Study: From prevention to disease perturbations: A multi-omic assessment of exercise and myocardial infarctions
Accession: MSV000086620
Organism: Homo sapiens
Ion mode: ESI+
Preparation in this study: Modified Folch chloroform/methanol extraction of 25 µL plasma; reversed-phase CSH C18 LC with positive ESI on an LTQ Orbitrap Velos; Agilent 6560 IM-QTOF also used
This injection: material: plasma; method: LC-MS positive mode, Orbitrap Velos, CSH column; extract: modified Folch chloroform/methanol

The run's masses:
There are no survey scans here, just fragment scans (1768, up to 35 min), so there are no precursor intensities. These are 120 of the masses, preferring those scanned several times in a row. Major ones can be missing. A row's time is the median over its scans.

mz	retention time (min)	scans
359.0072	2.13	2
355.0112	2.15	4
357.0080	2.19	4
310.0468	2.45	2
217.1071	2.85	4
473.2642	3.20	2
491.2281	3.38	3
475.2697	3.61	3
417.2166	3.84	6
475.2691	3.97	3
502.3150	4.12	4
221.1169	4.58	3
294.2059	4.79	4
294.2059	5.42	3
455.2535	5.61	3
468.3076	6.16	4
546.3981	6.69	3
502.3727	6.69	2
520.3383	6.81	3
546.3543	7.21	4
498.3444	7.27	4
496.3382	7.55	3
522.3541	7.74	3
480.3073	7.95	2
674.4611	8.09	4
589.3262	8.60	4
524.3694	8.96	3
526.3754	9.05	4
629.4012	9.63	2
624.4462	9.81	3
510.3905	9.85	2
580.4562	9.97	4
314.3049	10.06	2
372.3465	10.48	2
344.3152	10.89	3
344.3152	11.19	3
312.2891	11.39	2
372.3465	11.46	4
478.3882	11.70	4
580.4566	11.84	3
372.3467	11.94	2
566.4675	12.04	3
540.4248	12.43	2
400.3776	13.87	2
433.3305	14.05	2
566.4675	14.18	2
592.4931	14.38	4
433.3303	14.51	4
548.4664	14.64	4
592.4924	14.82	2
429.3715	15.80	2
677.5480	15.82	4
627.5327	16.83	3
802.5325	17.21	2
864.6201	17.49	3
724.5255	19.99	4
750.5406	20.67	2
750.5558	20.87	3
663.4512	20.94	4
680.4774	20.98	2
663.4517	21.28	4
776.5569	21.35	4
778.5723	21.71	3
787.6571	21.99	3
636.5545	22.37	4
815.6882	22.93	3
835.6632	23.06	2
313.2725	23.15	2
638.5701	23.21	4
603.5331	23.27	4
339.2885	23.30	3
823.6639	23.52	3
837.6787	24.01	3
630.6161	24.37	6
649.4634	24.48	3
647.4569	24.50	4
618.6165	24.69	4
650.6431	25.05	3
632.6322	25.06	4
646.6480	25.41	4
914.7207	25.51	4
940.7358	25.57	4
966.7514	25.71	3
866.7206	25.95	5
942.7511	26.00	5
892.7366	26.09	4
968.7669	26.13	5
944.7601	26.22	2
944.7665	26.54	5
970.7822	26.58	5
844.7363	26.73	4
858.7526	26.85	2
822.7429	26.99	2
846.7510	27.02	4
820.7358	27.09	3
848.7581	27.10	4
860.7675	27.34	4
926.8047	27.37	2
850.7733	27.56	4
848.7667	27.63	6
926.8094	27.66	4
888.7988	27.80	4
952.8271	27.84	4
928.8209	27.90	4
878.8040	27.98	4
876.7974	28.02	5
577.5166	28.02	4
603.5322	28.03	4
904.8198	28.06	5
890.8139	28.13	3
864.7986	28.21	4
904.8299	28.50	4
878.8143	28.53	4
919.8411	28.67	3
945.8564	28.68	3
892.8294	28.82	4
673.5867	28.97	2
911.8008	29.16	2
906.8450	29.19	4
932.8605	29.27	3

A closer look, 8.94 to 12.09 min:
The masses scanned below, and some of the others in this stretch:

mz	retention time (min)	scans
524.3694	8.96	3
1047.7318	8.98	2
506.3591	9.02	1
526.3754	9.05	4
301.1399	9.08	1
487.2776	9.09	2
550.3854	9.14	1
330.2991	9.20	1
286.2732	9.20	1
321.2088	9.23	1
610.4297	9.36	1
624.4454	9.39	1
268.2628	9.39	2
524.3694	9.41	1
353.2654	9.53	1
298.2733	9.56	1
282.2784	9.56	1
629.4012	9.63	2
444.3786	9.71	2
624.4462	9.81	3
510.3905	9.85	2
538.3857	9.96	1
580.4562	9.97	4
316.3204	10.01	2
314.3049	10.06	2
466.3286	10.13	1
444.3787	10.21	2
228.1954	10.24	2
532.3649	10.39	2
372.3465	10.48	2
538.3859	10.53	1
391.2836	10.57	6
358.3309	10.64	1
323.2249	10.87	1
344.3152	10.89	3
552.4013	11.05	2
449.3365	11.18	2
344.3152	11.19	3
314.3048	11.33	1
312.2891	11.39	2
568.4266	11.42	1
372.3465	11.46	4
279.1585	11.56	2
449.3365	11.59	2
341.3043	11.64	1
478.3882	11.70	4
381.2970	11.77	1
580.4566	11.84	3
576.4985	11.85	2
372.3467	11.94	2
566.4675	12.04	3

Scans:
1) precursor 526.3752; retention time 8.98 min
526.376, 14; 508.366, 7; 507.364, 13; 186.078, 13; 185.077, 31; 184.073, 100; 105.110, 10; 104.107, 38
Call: Best ion formula, uncertain: C26H55NO7P+. What was isolated is the M+2 isotope of that ion.

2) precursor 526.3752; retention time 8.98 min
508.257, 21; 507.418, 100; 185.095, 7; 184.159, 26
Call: Best ion formula, uncertain: C26H55NO7P+. What was isolated is the M+2 isotope of that ion.

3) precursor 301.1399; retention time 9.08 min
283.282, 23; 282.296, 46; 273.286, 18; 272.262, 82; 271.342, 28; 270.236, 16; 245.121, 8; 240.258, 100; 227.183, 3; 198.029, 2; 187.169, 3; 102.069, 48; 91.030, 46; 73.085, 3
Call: Best ion formula, uncertain: C16H22NaO4+. This scan alone may not settle the call. Some main peaks are unassigned, so the spectrum may be mixed.

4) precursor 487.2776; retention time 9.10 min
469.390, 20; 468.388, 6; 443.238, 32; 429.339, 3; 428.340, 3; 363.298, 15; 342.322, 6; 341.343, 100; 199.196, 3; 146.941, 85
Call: Best ion formula, uncertain: C23H45NaO7P+. This scan alone may not settle the call.

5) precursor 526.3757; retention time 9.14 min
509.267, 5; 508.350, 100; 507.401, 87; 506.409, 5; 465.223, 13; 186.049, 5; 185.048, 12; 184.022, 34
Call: Composition C26H55NO7P+; not identified further. What was isolated is the M+2 isotope of that ion.

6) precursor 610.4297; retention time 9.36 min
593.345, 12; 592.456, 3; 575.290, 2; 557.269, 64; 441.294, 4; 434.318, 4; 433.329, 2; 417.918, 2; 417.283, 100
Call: Ion C34H60NO8+, likely [M+NH4]+ of C34H56O8; structure open. Class: Prenol lipids. This scan alone may not settle the call.
Peak formulas, by exact mass: 417.283: C22H41O7+ (C12H19NO lost)
Candidates for C34H56O8 [M+NH4]+, with the chance of each: Cc1c(OC2OC(C(=O)O)C(O)C(O)C2O)cc2c(c1C)OC(C)(CCCC(C)CCCC(C)CCCC(C)C)CC2 (in silico): 0.16 | Cc1cc(OC2OC(C(=O)O)C(O)C(O)C2O)c(C)c2c1OC(C)(CCCC(C)CCCC(C)CCCC(C)C)CC2 (in silico): 0.03 | something else: 0.81

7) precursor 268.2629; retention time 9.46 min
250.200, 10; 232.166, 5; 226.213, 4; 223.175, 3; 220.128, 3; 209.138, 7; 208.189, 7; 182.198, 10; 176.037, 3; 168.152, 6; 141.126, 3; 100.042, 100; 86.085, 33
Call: Best ion formula, uncertain: C17H34NO+. This scan alone may not settle the call.

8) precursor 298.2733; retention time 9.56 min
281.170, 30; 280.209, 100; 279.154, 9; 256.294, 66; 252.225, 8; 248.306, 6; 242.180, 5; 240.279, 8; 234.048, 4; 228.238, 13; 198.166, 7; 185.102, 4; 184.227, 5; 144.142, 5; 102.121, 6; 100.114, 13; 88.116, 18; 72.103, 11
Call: Best ion formula, uncertain: C18H36NO2+.

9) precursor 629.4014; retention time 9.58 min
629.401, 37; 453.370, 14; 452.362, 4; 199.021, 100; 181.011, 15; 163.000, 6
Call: Ion C35H58NaO8+, likely [M+Na]+ of C35H58O8; structure open.
Peak formulas, by exact mass: 629.401: C35H58NaO8+ precursor | 453.370: C29H50NaO2+ (C6H8O6 lost) | 199.021: C6H8NaO6+ | 181.011: C6H6NaO5+ | 163.000: C6H4NaO4+
Candidates for C35H58O8 [M+Na]+, with the chance of each: Cc1c(C)c2c(c(C)c1OC1OC(C(=O)O)C(O)C(O)C1O)CCC(C)(CCCC(C)CCCC(C)CCCC(C)C)O2 (in silico): 0.14 | something else: 0.86

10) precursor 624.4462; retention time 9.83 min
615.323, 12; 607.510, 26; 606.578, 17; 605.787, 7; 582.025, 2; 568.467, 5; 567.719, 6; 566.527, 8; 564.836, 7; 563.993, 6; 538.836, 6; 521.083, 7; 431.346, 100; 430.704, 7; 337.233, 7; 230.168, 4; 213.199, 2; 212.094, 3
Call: Best ion formula, uncertain: C35H62NO8+. This scan alone may not settle the call.

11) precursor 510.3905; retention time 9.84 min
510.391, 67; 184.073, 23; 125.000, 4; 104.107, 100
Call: Likely the lipid LPC O-18:0 (C26H56NO6P, [M+H]+).
Peak formulas, by exact mass: 510.391: C26H57NO6P+ precursor | 184.073: C5H15NO4P+ | 125.000: C2H6O4P+ | 104.107: C5H14NO+

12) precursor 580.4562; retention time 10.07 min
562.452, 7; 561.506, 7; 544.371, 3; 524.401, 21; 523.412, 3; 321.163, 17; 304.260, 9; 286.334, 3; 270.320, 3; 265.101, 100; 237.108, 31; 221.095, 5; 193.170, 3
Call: Best ion formula, uncertain: C34H62NO6+. This scan alone may not settle the call.

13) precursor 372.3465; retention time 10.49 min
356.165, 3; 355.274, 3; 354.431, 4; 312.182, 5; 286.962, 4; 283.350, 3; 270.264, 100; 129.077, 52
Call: Best ion formula, uncertain: C22H46NO3+. This scan alone may not settle the call. Some main peaks are unassigned, so the spectrum may be mixed.

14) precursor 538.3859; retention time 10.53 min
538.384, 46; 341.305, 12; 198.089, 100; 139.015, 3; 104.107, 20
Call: Ion C27H57NO7P+, likely [M+H]+ of C27H56NO7P; structure open. Class: Glycerophospholipids.
Peak formulas, by exact mass: 538.384: C27H57NO7P+ precursor | 341.305: C21H41O3+ (C6H16NO4P lost) | 198.089: C6H17NO4P+ | 104.107: C5H14NO+
Candidates, with the chance of each: CCCCCCCCCCCCCCCCOCC(COP(=O)([O-])OCCC[N+](C)(C)C)OC(C)=O as [M+H]+: 0.07 | CCCCCCCCCCCCCCCCOCC(COP(=O)(OC)OCC[N+](C)(C)C)OC(C)=O as [M]+: 0.04 | CCCCCCCCCCCCCCCCCC(=O)OCC(O)COP(=O)([O-])OCCC[N+](C)(C)C as [M+H]+: 0.04 | something else: 0.85

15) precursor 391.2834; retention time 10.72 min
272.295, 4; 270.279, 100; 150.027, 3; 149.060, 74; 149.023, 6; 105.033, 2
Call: Composition C24H39O4+; not identified further. This scan alone may not settle the call. Some main peaks are unassigned, so the spectrum may be mixed.

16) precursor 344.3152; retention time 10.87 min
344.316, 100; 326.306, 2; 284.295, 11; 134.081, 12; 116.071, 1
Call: Composition C20H42NO3+; not identified further.
Peak formulas, by exact mass: 344.316: C20H42NO3+ precursor | 326.306: C20H40NO2+ (H2O lost) | 284.295: C18H38NO+ (C2H4O2 lost) | 134.081: C5H12NO3+ | 116.071: C5H10NO2+

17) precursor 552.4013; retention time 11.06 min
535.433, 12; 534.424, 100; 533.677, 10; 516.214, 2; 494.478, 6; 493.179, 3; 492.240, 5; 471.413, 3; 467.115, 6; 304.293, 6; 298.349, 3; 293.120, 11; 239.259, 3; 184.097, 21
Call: Best ion formula, uncertain: C28H59NO7P+. Some main peaks are unassigned, so the spectrum may be mixed.

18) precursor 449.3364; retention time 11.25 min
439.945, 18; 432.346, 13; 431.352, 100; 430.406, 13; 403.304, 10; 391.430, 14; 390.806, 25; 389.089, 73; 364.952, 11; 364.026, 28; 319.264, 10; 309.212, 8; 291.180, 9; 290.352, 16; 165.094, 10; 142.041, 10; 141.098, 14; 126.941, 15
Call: Best ion formula, uncertain: C26H45N2O4+. This scan alone may not settle the call. Some main peaks are unassigned, so the spectrum may be mixed.

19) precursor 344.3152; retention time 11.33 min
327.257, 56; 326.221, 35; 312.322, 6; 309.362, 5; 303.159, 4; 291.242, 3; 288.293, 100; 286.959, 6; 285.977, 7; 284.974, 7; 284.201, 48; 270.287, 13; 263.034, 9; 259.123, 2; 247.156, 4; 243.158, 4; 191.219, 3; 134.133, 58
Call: Best ion formula, uncertain: C20H42NO3+. Some main peaks are unassigned, so the spectrum may be mixed.

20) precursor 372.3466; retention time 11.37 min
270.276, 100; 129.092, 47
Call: Composition C22H46NO3+; not identified further. This scan alone may not settle the call. Some main peaks are unassigned, so the spectrum may be mixed.

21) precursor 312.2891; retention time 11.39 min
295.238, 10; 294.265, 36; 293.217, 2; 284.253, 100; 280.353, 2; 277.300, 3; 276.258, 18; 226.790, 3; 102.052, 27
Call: Best ion formula, uncertain: C19H38NO2+. Some main peaks are unassigned, so the spectrum may be mixed.

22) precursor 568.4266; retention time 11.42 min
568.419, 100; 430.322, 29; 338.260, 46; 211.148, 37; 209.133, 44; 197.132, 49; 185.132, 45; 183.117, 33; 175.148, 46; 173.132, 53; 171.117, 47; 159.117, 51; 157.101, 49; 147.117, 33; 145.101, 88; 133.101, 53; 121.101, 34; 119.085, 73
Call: Fragments with one fitting formula: 173.132 C13H17+, 171.117 C13H15+, 159.117 C12H15+, 157.101 C12H13+, 147.117 C11H15+, 145.101 C11H13+, 133.101 C10H13+, 121.101 C9H13+, 119.085 C9H11+. Candidate ion formulas, none certain: C36H59NO2P+, score 0.12.

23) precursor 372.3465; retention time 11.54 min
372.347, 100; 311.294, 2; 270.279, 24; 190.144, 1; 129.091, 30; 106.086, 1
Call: Best ion formula, uncertain: C22H46NO3+. This scan alone may not settle the call.
Peak formulas, by exact mass: 372.347: C22H46NO3+ precursor | 311.294: C20H39O2+ (C2H7NO lost) | 270.279: C17H36NO+ (C5H10O2 lost) | 129.091: C7H13O2+

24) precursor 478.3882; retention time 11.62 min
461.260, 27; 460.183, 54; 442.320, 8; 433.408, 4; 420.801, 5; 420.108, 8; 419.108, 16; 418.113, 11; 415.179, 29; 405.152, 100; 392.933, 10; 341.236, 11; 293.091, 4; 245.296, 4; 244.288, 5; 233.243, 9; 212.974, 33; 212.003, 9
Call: Composition C29H52NO4+; not identified further. This scan alone may not settle the call. Some main peaks are unassigned, so the spectrum may be mixed.

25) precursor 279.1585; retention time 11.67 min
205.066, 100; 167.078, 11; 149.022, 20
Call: Best ion formula, uncertain: C16H23O4+. Some main peaks are unassigned, so the spectrum may be mixed.

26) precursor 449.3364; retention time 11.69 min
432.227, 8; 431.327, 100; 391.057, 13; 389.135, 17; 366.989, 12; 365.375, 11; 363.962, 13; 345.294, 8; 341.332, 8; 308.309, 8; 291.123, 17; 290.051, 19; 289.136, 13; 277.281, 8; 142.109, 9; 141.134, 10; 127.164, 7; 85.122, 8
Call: Best ion formula, uncertain: C26H45N2O4+.

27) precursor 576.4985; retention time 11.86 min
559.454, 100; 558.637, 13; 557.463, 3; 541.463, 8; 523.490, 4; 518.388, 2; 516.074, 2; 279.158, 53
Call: Best ion formula, uncertain: C36H66NO4+. This scan alone may not settle the call. Some main peaks are unassigned, so the spectrum may be mixed.

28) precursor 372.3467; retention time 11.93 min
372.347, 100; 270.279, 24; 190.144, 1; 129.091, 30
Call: Best ion formula, uncertain: C22H46NO3+. This scan alone may not settle the call.
Peak formulas, by exact mass: 372.347: C22H46NO3+ precursor | 270.279: C17H36NO+ (C5H10O2 lost) | 129.091: C7H13O2+

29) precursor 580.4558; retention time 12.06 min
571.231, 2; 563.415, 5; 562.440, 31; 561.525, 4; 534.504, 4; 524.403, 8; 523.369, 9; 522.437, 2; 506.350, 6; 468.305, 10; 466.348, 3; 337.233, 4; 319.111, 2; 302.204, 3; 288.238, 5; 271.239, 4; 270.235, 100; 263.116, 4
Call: Best ion formula, uncertain: C34H62NO6+.
Peak formulas, by exact mass: 270.235: C20H30+•

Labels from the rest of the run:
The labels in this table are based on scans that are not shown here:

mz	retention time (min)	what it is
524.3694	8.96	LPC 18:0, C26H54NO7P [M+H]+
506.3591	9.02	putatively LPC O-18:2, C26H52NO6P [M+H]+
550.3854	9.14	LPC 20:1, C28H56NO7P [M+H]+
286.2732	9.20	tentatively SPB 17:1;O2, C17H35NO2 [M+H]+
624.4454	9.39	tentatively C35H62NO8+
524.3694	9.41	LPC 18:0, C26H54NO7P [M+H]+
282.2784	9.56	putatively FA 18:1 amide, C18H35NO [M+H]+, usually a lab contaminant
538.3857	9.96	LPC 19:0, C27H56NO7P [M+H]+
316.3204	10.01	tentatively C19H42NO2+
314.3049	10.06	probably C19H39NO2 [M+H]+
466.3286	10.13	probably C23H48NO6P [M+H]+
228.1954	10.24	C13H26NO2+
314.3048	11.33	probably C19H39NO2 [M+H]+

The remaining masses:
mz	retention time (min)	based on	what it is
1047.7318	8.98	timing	probably [2M+H]+ of the molecule that gives 524.3694 (LPC 18:0)
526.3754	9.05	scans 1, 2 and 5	perhaps an isotope peak of C26H55NO7P+
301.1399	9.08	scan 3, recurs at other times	tentatively C16H22NaO4+ (the spectrum may be mixed) (perhaps background, or a peak's tail)
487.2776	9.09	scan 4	tentatively C23H45NaO7P+
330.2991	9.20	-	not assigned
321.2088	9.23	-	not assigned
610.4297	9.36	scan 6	probably C34H56O8 [M+NH4]+
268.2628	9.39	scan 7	tentatively C17H34NO+
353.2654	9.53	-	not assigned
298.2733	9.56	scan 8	tentatively C18H36NO2+
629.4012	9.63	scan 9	probably C35H58O8 [M+Na]+
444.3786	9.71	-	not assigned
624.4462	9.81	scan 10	tentatively C35H62NO8+
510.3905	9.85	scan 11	likely LPC O-18:0, C26H56NO6P [M+H]+
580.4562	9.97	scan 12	tentatively C34H62NO6+
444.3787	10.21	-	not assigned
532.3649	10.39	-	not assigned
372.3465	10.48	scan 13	tentatively C22H46NO3+ (the spectrum may be mixed)
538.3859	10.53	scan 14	probably C27H56NO7P [M+H]+
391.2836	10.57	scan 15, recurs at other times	probably C24H39O4+ (the spectrum may be mixed) (perhaps background, or a peak's tail)
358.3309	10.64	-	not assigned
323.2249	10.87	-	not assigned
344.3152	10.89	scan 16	C20H42NO3+
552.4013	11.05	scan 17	tentatively C28H59NO7P+ (the spectrum may be mixed)
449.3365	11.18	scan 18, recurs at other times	tentatively C26H45N2O4+ (the spectrum may be mixed) (perhaps background, or a peak's tail)
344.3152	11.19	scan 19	tentatively C20H42NO3+ (the spectrum may be mixed)
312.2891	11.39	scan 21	tentatively C19H38NO2+ (the spectrum may be mixed)
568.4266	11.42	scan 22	not assigned
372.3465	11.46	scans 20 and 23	probably C22H46NO3+ (the spectrum may be mixed)
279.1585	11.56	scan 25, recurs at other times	tentatively C16H23O4+ (the spectrum may be mixed) (perhaps background, or a peak's tail)
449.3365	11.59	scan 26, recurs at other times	tentatively C26H45N2O4+ (perhaps background, or a peak's tail)
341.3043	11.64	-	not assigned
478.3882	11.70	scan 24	probably C29H52NO4+ (the spectrum may be mixed)
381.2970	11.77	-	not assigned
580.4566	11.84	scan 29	tentatively C34H62NO6+
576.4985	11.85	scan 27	tentatively C36H66NO4+ (the spectrum may be mixed)
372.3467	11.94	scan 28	tentatively C22H46NO3+
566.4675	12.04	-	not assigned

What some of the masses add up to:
- At 8.96 min, 2 masses probably come from one molecule, LPC 18:0 (C26H54NO7P): 524.3694 [M+H]+ and 1047.7318 [2M+H]+.